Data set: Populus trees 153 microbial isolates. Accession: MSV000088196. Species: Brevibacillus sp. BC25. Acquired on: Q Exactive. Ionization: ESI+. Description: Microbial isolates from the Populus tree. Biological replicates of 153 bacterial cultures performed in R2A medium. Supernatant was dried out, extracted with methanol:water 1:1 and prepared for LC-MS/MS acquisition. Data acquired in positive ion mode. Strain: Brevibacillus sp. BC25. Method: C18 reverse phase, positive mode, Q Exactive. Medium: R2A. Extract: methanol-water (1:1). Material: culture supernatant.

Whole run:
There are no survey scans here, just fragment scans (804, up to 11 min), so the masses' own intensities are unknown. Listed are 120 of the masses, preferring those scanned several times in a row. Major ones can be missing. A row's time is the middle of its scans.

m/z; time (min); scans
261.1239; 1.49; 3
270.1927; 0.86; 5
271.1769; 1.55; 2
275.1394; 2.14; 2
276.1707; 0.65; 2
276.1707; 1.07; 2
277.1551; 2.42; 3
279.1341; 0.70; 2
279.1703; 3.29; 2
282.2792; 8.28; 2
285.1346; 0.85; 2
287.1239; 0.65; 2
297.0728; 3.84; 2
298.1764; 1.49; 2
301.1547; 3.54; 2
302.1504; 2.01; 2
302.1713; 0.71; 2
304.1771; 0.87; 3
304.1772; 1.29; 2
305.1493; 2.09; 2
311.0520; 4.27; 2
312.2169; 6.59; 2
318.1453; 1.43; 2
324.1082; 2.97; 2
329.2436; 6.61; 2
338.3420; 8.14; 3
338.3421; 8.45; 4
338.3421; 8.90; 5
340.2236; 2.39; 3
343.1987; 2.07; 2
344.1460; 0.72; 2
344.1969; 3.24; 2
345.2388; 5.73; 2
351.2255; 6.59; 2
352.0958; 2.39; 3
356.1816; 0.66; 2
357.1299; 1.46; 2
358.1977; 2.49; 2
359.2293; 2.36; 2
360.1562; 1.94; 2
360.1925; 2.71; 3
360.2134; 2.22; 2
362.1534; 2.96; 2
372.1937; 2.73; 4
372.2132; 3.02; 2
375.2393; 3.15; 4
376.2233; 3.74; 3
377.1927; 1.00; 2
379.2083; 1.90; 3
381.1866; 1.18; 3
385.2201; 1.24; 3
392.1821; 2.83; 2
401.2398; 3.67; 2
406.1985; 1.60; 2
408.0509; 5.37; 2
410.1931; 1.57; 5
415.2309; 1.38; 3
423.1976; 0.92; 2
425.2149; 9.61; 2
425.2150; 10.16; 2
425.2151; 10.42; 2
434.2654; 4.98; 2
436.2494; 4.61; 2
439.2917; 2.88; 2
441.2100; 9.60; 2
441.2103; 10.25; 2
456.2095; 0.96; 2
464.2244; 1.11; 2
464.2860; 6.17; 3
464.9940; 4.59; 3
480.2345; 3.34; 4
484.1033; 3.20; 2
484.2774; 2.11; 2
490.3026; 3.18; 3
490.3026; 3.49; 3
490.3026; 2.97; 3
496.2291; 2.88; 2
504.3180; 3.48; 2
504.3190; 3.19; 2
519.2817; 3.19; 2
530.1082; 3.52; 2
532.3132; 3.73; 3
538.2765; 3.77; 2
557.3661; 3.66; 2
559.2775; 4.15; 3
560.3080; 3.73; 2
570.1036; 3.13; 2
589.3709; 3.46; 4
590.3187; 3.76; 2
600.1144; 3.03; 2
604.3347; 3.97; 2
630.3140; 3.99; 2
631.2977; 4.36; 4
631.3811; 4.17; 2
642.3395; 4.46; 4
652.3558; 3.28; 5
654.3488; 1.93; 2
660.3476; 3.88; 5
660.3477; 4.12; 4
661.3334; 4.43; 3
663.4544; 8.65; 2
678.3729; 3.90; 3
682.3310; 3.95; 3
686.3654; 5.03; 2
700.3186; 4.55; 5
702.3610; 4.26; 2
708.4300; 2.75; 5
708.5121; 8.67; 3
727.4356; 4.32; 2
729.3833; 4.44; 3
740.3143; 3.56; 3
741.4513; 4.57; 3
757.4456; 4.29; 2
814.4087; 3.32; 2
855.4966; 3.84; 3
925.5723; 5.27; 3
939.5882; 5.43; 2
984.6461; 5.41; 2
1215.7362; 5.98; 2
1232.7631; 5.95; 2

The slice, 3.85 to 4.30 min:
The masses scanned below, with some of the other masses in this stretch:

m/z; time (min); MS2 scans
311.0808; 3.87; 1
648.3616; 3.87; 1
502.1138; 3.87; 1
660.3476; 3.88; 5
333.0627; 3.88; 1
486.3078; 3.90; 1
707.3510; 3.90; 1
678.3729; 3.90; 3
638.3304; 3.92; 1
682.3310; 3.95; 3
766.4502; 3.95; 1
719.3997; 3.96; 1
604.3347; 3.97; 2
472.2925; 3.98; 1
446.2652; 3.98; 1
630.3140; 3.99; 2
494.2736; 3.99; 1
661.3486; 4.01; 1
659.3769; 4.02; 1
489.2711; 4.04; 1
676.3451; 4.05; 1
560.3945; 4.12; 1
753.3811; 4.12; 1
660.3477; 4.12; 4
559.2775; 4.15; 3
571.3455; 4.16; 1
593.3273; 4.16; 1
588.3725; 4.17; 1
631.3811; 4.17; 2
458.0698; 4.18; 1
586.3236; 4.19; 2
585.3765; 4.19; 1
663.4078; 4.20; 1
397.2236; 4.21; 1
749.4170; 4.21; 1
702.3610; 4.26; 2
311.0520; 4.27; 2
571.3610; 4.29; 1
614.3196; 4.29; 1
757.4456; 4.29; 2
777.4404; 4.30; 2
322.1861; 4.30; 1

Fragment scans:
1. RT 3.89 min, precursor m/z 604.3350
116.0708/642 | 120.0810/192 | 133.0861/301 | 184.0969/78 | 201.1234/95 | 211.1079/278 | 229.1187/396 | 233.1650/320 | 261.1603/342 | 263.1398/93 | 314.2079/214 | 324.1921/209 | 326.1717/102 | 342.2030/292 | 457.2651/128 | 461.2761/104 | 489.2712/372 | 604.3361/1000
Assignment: Likely formula C30H45N5O8 ([M+H]+, ion C30H46N5O8+). (p = 0.99).
Annotated peaks: 116.0708: C5H10NO2+; 184.0969: C9H14NO3+; 201.1234: C9H17N2O3+; 211.1079: C10H15N2O3+; 229.1187: C10H17N2O4+; 233.1650: C14H21N2O+; 261.1603: C15H21N2O2+; 263.1398: C14H19N2O3+; 314.2079: C15H28N3O4+; 324.1921: C16H26N3O4+; 326.1717: C15H24N3O5+; 342.2030: C16H28N3O5+; 457.2651: C21H37N4O7+; 461.2761: C24H37N4O5+; 489.2712: C25H37N4O6+; 604.3361: C30H46N5O8+ precursor

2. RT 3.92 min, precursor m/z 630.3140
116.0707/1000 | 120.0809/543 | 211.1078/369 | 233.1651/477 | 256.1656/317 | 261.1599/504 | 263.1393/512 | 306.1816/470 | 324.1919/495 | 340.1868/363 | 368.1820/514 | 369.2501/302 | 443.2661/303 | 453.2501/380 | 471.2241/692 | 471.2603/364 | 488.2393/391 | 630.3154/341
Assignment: Ion formula probably C31H44N5O9+. (p = 0.56).
Annotated peaks: 116.0707: C5H10NO2+; 211.1078: C10H15N2O3+; 233.1651: C14H21N2O+; 256.1656: C12H22N3O3+; 261.1599: C15H21N2O2+; 263.1393: C14H19N2O3+; 306.1816: C16H24N3O3+; 324.1919: C16H26N3O4+; 340.1868: C16H26N3O5+; 368.1820: C17H26N3O6+; 471.2241: C24H31N4O6+; 488.2393: C25H34N3O7+; 630.3154: C31H44N5O9+ precursor

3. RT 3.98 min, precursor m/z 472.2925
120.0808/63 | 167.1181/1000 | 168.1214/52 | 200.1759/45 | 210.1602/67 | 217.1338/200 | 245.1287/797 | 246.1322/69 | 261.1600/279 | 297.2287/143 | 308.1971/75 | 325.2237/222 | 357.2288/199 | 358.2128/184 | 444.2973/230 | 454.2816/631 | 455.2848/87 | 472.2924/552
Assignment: Likely formula C25H37N5O4 ([M+H]+, ion C25H38N5O4+). (p = 1.00). Class: Carboxylic acids and derivatives.
Annotated peaks: 167.1181: C9H15N2O+; 200.1759: C10H22N3O+; 210.1602: C11H20N3O+; 217.1338: C13H17N2O+; 245.1287: C14H17N2O2+; 261.1600: C15H21N2O2+; 297.2287: C15H29N4O2+; 308.1971: C16H26N3O3+; 325.2237: C16H29N4O3+; 357.2288: C20H29N4O2+; 358.2128: C20H28N3O3+; 444.2973: C24H38N5O3+ loss of CO; 454.2816: C25H36N5O3+ loss of H2O; 472.2924: C25H38N5O4+ precursor

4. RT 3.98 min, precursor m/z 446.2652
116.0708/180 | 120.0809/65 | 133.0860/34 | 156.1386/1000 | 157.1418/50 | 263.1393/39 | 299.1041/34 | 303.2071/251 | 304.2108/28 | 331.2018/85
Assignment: Ion formula probably C24H36N3O5+. (p = 0.68).
Annotated peaks: 116.0708: C5H10NO2+; 156.1386: C9H18NO+; 303.2071: C18H27N2O2+; 331.2018: C19H27N2O3+

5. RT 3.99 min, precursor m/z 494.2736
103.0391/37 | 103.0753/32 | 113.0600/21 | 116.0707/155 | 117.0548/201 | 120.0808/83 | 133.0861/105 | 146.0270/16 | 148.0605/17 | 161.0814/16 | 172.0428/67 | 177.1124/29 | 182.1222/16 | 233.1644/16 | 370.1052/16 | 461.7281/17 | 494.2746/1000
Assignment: Elutes with scan 3, and the two masses fit one molecule, C25H37N5O4, as [M+H]+ there and [M+Na]+ here. That would make the ion C25H37N5NaO4+.
Annotated peaks: 103.0391: C4H7O3+; 103.0753: C5H11O2+; 113.0600: C6H9O2+; 116.0707: C5H10NO2+; 117.0548: C5H9O3+; 148.0605: C5H10NO4+; 233.1644: C14H21N2O+; 494.2746: C25H37N5NaO4+ precursor

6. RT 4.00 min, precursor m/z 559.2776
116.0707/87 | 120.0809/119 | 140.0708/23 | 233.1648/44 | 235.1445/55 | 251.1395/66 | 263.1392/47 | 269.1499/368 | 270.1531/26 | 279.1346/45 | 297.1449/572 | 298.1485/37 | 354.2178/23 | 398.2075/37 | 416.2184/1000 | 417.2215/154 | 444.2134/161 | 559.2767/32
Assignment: Likely formula C28H38N4O8 ([M+H]+, ion C28H39N4O8+). (p = 0.87). Class: Carboxylic acids and derivatives.
Annotated peaks: 116.0707: C5H10NO2+; 233.1648: C14H21N2O+; 235.1445: C13H19N2O2+; 251.1395: C13H19N2O3+; 263.1392: C14H19N2O3+; 269.1499: C13H21N2O4+; 279.1346: C14H19N2O4+; 297.1449: C14H21N2O5+; 416.2184: C22H30N3O5+; 444.2134: C23H30N3O6+; 559.2767: C28H39N4O8+ precursor

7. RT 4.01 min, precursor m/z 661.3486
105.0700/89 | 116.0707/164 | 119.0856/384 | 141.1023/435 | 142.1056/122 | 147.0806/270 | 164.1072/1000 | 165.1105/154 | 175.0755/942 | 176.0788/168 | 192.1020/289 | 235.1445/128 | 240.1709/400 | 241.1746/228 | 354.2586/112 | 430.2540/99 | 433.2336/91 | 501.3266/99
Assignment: Fragments with one fitting formula: 164.1072 C10H14NO+, 141.1023 C7H13N2O+, 119.0856 C9H11+, 116.0707 C5H10NO2+, 105.0700 C8H9+. Formula candidates: C30H53N4O10S+, score 0.09. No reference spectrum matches.

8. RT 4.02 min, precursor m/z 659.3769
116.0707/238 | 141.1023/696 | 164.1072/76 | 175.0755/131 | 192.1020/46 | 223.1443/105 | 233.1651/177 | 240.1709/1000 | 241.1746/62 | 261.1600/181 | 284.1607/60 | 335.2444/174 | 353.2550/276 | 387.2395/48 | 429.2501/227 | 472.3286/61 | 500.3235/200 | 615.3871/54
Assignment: Fragments with one fitting formula: 164.1072 C10H14NO+, 141.1023 C7H13N2O+, 116.0707 C5H10NO2+. Formula candidates: C33H51N6O8+, score 0.14. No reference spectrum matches.

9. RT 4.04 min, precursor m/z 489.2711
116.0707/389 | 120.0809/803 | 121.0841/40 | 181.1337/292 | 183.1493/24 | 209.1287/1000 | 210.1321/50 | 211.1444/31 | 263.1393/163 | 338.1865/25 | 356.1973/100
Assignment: Ion formula probably C25H37N4O6+. This ion alone may not settle the call. (p = 0.80).
Annotated peaks: 116.0707: C5H10NO2+; 181.1337: C10H17N2O+; 209.1287: C11H17N2O2+; 263.1393: C14H19N2O3+; 356.1973: C20H26N3O3+

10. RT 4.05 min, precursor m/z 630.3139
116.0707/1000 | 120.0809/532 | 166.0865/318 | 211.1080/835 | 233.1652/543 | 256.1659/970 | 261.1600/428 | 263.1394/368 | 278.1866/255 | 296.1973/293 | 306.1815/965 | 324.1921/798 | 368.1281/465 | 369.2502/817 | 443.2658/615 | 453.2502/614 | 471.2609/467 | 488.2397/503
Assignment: Ion formula probably C31H44N5O9+. (p = 0.56).
Annotated peaks: 116.0707: C5H10NO2+; 166.0865: C9H12NO2+; 211.1080: C10H15N2O3+; 233.1652: C14H21N2O+; 256.1659: C12H22N3O3+; 261.1600: C15H21N2O2+; 263.1394: C14H19N2O3+; 278.1866: C15H24N3O2+; 296.1973: C15H26N3O3+; 306.1815: C16H24N3O3+; 324.1921: C16H26N3O4+; 369.2502: C18H33N4O4+; 488.2397: C25H34N3O7+

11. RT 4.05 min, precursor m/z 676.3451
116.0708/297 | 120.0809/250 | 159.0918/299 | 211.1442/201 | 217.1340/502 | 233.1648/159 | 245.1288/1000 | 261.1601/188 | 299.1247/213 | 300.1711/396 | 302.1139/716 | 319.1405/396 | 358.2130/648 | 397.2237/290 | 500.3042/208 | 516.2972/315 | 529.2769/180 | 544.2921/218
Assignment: Ion formula probably C35H46N7O7+. (p = 0.88).
Annotated peaks: 116.0708: C5H10NO2+; 159.0918: C10H11N2+; 211.1442: C11H19N2O2+; 217.1340: C13H17N2O+; 233.1648: C14H21N2O+; 245.1288: C14H17N2O2+; 261.1601: C15H21N2O2+; 300.1711: C17H22N3O2+; 302.1139: C15H16N3O4+; 319.1405: C15H19N4O4+; 358.2130: C20H28N3O3+; 529.2769: C26H37N6O6+; 544.2921: C31H38N5O4+

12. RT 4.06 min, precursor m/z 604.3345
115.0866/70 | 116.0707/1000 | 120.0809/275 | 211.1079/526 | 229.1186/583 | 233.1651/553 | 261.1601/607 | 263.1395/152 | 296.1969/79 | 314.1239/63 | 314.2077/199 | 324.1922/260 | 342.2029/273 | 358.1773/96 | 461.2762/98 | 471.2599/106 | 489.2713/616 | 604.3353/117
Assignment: Likely formula C30H45N5O8 ([M+H]+, ion C30H46N5O8+). (p = 0.99).
Annotated peaks: 115.0866: C5H11N2O+; 116.0707: C5H10NO2+; 211.1079: C10H15N2O3+; 229.1186: C10H17N2O4+; 233.1651: C14H21N2O+; 261.1601: C15H21N2O2+; 263.1395: C14H19N2O3+; 296.1969: C15H26N3O3+; 314.2077: C15H28N3O4+; 324.1922: C16H26N3O4+; 342.2029: C16H28N3O5+; 358.1773: C19H24N3O4+; 461.2762: C24H37N4O5+; 471.2599: C25H35N4O5+; 489.2713: C25H37N4O6+; 604.3353: C30H46N5O8+ precursor

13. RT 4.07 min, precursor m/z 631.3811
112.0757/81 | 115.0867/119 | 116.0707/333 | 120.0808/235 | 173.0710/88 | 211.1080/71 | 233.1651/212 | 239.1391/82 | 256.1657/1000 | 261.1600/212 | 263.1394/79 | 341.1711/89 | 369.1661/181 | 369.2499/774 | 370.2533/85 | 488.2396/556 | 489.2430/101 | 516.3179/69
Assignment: Likely formula C32H50N6O7 ([M+H]+, ion C32H51N6O7+). (p = 0.99).
Annotated peaks: 112.0757: C6H10NO+; 115.0867: C5H11N2O+; 116.0707: C5H10NO2+; 173.0710: C10H9N2O+; 211.1080: C10H15N2O3+; 233.1651: C14H21N2O+; 239.1391: C12H19N2O3+; 256.1657: C12H22N3O3+; 261.1600: C15H21N2O2+; 263.1394: C14H19N2O3+; 369.2499: C18H33N4O4+; 488.2396: C25H34N3O7+; 516.3179: C27H42N5O5+

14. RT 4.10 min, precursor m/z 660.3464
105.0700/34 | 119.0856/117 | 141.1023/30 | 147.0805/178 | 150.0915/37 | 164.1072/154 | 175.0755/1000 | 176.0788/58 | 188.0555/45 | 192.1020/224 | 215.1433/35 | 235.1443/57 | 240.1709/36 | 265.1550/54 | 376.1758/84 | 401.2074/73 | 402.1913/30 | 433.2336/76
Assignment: Fragments with one fitting formula: 164.1072 C10H14NO+, 119.0856 C9H11+. No confident formula. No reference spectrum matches.

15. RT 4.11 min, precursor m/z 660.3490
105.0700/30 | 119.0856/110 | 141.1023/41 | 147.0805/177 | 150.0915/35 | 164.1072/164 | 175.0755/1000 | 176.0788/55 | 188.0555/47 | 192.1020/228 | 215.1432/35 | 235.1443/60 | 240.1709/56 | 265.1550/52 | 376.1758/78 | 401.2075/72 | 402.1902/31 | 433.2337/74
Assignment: Fragments with one fitting formula: 164.1072 C10H14NO+, 119.0856 C9H11+. Formula candidates: C34H50N3O10+, score 0.15. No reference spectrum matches.

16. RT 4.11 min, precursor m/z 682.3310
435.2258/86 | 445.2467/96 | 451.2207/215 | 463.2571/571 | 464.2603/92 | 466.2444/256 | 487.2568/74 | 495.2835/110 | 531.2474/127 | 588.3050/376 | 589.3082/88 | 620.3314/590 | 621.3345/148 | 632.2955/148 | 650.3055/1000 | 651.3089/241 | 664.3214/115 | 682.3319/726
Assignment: Mass differences fit H2O to 664.3214, CH4O to 650.3055. No confident formula. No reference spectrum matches.

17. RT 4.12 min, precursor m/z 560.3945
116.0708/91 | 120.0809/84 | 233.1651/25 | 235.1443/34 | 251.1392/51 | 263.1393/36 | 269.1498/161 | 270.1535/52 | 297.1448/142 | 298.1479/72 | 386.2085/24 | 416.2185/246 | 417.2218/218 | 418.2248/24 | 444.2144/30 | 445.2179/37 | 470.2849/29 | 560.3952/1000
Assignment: Fragments with one fitting formula: 116.0708 C5H10NO2+. No confident formula. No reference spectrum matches.

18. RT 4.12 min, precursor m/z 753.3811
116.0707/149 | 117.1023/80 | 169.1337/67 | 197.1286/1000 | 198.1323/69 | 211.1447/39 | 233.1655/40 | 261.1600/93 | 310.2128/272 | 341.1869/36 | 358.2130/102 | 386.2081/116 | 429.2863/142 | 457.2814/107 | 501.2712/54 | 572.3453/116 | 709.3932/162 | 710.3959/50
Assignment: Mass differences fit CO2 to 709.3932. Fragments with one fitting formula: 169.1337 C9H17N2O+, 117.1023 C5H13N2O+, 116.0707 C5H10NO2+. No confident formula. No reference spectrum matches.

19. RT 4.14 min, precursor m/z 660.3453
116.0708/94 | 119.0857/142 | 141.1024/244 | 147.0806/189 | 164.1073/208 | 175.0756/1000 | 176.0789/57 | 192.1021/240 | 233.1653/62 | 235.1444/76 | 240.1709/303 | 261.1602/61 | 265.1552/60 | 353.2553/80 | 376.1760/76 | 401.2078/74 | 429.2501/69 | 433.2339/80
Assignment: Fragments with one fitting formula: 164.1073 C10H14NO+, 141.1024 C7H13N2O+, 119.0857 C9H11+, 116.0708 C5H10NO2+. No confident formula. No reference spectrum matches.

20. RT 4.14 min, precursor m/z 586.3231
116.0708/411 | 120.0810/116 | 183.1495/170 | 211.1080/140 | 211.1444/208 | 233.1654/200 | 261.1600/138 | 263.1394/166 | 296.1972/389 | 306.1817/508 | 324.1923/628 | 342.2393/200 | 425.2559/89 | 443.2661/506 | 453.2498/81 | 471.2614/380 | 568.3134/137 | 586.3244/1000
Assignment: Likely formula C30H43N5O7 ([M+H]+, ion C30H44N5O7+). (p = 0.98).
Annotated peaks: 116.0708: C5H10NO2+; 183.1495: C10H19N2O+; 211.1080: C10H15N2O3+; 211.1444: C11H19N2O2+; 233.1654: C14H21N2O+; 261.1600: C15H21N2O2+; 263.1394: C14H19N2O3+; 296.1972: C15H26N3O3+; 306.1817: C16H24N3O3+; 324.1923: C16H26N3O4+; 342.2393: C17H32N3O4+; 425.2559: C24H33N4O3+; 443.2661: C24H35N4O4+; 453.2498: C25H33N4O4+; 471.2614: C25H35N4O5+; 568.3134: C30H42N5O6+ loss of H2O; 586.3244: C30H44N5O7+ precursor

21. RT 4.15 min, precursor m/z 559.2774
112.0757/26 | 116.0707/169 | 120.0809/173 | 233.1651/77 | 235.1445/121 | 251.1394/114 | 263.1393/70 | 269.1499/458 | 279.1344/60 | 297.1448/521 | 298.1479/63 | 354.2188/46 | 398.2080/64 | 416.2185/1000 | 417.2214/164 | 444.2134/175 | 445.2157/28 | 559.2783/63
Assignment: Likely formula C28H38N4O8 ([M+H]+, ion C28H39N4O8+). (p = 0.87). Class: Carboxylic acids and derivatives.
Annotated peaks: 116.0707: C5H10NO2+; 233.1651: C14H21N2O+; 235.1445: C13H19N2O2+; 251.1394: C13H19N2O3+; 263.1393: C14H19N2O3+; 269.1499: C13H21N2O4+; 279.1344: C14H19N2O4+; 297.1448: C14H21N2O5+; 354.2188: C21H28N3O2+; 398.2080: C22H28N3O4+; 416.2185: C22H30N3O5+; 444.2134: C23H30N3O6+; 559.2783: C28H39N4O8+ precursor

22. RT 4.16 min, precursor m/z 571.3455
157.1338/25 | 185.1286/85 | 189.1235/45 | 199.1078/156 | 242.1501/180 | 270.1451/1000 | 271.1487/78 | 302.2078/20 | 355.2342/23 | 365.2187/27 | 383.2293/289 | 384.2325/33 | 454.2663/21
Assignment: Likely formula C26H46N6O8 ([M+H]+, ion C26H47N6O8+). (p = 0.98). Class: Carboxylic acids and derivatives.
Annotated peaks: 185.1286: C9H17N2O2+; 189.1235: C8H17N2O3+; 199.1078: C9H15N2O3+; 242.1501: C11H20N3O3+; 270.1451: C12H20N3O4+; 383.2293: C18H31N4O5+

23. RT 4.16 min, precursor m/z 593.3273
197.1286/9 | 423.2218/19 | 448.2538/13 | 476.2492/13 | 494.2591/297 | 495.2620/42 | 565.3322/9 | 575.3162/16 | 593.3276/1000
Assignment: Comes out with scan 22, and the two masses fit one molecule, C26H46N6O8, as [M+H]+ there and [M+Na]+ here. The ion is then C26H46N6NaO8+.
Annotated peaks: 448.2538: C20H35N5NaO5+; 494.2591: C21H37N5NaO7+ loss of C5H9NO; 575.3162: C26H44N6NaO7+ loss of H2O; 593.3276: C26H46N6NaO8+ precursor

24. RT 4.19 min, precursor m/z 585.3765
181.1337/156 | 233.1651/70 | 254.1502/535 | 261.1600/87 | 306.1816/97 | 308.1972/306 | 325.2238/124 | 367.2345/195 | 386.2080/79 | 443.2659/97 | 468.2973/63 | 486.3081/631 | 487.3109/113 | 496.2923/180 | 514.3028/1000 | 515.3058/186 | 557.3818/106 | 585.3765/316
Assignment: Likely formula C31H48N6O5 ([M+H]+, ion C31H49N6O5+). (p = 0.86). Class: Carboxylic acids and derivatives.
Annotated peaks: 181.1337: C10H17N2O+; 233.1651: C14H21N2O+; 254.1502: C12H20N3O3+; 261.1600: C15H21N2O2+; 306.1816: C16H24N3O3+; 308.1972: C16H26N3O3+; 325.2238: C16H29N4O3+; 367.2345: C18H31N4O4+; 386.2080: C21H28N3O4+; 443.2659: C24H35N4O4+; 468.2973: C26H38N5O3+; 486.3081: C26H40N5O4+ loss of C5H9NO; 496.2923: C27H38N5O4+ loss of C4H11NO; 514.3028: C27H40N5O5+ loss of C4H9N; 557.3818: C30H49N6O4+ loss of CO; 585.3765: C31H49N6O5+ precursor

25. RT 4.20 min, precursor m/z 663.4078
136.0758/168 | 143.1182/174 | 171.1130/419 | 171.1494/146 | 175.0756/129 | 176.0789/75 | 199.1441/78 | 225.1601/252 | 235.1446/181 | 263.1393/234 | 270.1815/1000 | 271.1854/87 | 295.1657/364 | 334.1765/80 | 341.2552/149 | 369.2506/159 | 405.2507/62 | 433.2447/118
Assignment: Fragments with one fitting formula: 171.1494 C9H19N2O+, 171.1130 C8H15N2O2+, 143.1182 C7H15N2O+, 136.0758 C8H10NO+. Often a marker: 136.0758 (tyrosine immonium); isomers are possible. Formula candidates: C33H55N6O8+, score 0.24. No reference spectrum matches.

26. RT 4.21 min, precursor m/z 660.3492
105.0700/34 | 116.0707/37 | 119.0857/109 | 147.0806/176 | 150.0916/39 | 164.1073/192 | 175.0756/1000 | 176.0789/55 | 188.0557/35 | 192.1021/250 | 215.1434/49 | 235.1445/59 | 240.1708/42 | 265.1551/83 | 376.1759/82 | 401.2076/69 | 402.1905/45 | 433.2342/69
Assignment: Fragments with one fitting formula: 164.1073 C10H14NO+, 119.0857 C9H11+. Formula candidates: C34H50N3O10+, score 0.15. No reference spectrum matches.

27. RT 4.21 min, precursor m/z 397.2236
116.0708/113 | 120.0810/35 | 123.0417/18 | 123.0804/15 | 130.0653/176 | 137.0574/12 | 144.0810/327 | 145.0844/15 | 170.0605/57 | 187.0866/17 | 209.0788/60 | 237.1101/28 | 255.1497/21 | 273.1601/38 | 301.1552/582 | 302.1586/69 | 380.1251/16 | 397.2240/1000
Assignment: Likely formula C22H28N4O3 ([M+H]+, ion C22H29N4O3+). (p = 0.76).
Annotated peaks: 116.0708: C5H10NO2+; 130.0653: C9H8N+; 144.0810: C10H10N+; 170.0605: C11H8NO+; 209.0788: C9H11N3O3+•; 273.1601: C16H21N2O2+; 301.1552: C17H21N2O3+ loss of C5H8N2; 397.2240: C22H29N4O3+ precursor

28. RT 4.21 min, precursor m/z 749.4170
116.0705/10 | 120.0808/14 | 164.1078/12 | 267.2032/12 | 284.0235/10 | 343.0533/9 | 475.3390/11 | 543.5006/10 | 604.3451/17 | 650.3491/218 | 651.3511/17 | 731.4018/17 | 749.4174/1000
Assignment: Likely formula C33H58N8O10 ([M+Na]+, ion C33H58N8NaO10+). This ion alone may not settle the call. (p = 0.78).
Annotated peaks: 116.0705: C5H10NO2+; 164.1078: C10H14NO+; 749.4174: C33H58N8NaO10+ precursor

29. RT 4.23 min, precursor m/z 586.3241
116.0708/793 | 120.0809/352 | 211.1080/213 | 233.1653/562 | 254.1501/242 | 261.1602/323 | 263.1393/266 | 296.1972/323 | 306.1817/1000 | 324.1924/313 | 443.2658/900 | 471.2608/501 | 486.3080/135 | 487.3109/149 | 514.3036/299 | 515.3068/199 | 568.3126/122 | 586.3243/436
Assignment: Likely formula C30H43N5O7 ([M+H]+, ion C30H44N5O7+). (p = 0.96).
Annotated peaks: 116.0708: C5H10NO2+; 211.1080: C10H15N2O3+; 233.1653: C14H21N2O+; 254.1501: C12H20N3O3+; 261.1602: C15H21N2O2+; 263.1393: C14H19N2O3+; 296.1972: C15H26N3O3+; 306.1817: C16H24N3O3+; 324.1924: C16H26N3O4+; 443.2658: C24H35N4O4+; 471.2608: C25H35N4O5+; 486.3080: C26H40N5O4+; 514.3036: C27H40N5O5+ loss of C3H4O2; 568.3126: C30H42N5O6+ loss of H2O; 586.3243: C30H44N5O7+ precursor

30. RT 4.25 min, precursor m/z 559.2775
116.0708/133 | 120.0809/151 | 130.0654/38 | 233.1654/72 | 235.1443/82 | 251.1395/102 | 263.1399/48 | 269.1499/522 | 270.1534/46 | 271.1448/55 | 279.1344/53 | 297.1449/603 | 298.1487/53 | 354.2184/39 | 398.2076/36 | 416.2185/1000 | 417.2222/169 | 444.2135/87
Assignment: Composition C28H39N4O8+; not identified further. (p = 0.94). Class: Carboxylic acids and derivatives.
Annotated peaks: 116.0708: C5H10NO2+; 233.1654: C14H21N2O+; 235.1443: C13H19N2O2+; 251.1395: C13H19N2O3+; 263.1399: C14H19N2O3+; 269.1499: C13H21N2O4+; 271.1448: C16H19N2O2+; 279.1344: C14H19N2O4+; 297.1449: C14H21N2O5+; 416.2185: C22H30N3O5+; 444.2135: C23H30N3O6+

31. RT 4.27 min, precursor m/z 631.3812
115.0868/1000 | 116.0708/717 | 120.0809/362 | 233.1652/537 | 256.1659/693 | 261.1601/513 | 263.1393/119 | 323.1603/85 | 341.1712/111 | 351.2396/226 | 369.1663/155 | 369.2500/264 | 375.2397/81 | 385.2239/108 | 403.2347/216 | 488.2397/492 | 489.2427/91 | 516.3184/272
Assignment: Likely formula C32H50N6O7 ([M+H]+, ion C32H51N6O7+). (p = 0.98).
Annotated peaks: 115.0868: C5H11N2O+; 116.0708: C5H10NO2+; 233.1652: C14H21N2O+; 256.1659: C12H22N3O3+; 261.1601: C15H21N2O2+; 263.1393: C14H19N2O3+; 323.1603: C16H23N2O5+; 351.2396: C18H31N4O3+; 369.2500: C18H33N4O4+; 375.2397: C20H31N4O3+; 403.2347: C21H31N4O4+; 488.2397: C25H34N3O7+; 516.3184: C27H42N5O5+

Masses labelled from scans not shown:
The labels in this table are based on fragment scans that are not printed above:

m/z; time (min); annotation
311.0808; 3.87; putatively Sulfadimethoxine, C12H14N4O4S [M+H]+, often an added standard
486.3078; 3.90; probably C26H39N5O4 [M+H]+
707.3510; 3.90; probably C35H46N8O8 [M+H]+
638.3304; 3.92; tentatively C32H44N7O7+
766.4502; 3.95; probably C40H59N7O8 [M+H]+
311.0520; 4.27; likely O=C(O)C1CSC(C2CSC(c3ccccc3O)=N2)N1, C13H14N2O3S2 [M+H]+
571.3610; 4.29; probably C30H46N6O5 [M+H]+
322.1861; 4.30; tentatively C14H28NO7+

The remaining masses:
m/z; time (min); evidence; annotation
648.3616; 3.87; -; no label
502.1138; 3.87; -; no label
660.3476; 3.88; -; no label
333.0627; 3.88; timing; probably [M+Na]+ of the molecule that gives 311.0808 (putatively Sulfadimethoxine), often an added standard
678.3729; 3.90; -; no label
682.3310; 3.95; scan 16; no label
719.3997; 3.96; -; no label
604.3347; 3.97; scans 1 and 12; probably C30H45N5O8 [M+H]+
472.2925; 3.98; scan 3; probably C25H37N5O4 [M+H]+
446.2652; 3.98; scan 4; tentatively C24H36N3O5+
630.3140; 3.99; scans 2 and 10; tentatively C31H44N5O9+
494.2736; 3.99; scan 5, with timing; probably [M+Na]+ of the molecule that gives 472.2925 (C25H37N5O4)
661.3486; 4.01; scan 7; no label
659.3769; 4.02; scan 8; no label
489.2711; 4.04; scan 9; tentatively C25H37N4O6+
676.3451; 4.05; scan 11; tentatively C35H46N7O7+
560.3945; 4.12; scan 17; no label
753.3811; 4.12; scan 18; no label
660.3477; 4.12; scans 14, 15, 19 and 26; no label
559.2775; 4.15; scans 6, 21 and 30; probably C28H38N4O8 [M+H]+
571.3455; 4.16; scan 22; probably C26H46N6O8 [M+H]+
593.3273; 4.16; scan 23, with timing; probably [M+Na]+ of the molecule that gives 571.3455 (C26H46N6O8)
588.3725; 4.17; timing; probably [M+NH4]+ of the molecule that gives 571.3455 (C26H46N6O8)
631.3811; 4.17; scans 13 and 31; probably C32H50N6O7 [M+H]+
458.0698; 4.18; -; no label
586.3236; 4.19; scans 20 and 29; probably C30H43N5O7 [M+H]+
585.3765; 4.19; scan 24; probably C31H48N6O5 [M+H]+
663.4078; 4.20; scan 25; no label
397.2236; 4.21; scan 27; probably C22H28N4O3 [M+H]+
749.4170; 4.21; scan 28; probably C33H58N8O10 [M+Na]+
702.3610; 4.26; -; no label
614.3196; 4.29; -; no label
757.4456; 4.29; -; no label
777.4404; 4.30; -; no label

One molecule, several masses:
- At 3.87 min, 2 masses probably come from one molecule, putatively Sulfadimethoxine (C12H14N4O4S), often an added standard: 311.0808 [M+H]+ and 333.0627 [M+Na]+.
- At 3.98 min, 2 masses probably come from one molecule, C25H37N5O4: 472.2925 [M+H]+ and 494.2736 [M+Na]+.
- At 4.16 min, 3 masses probably come from one molecule, C26H46N6O8: 571.3455 [M+H]+, 593.3273 [M+Na]+ and 588.3725 [M+NH4]+.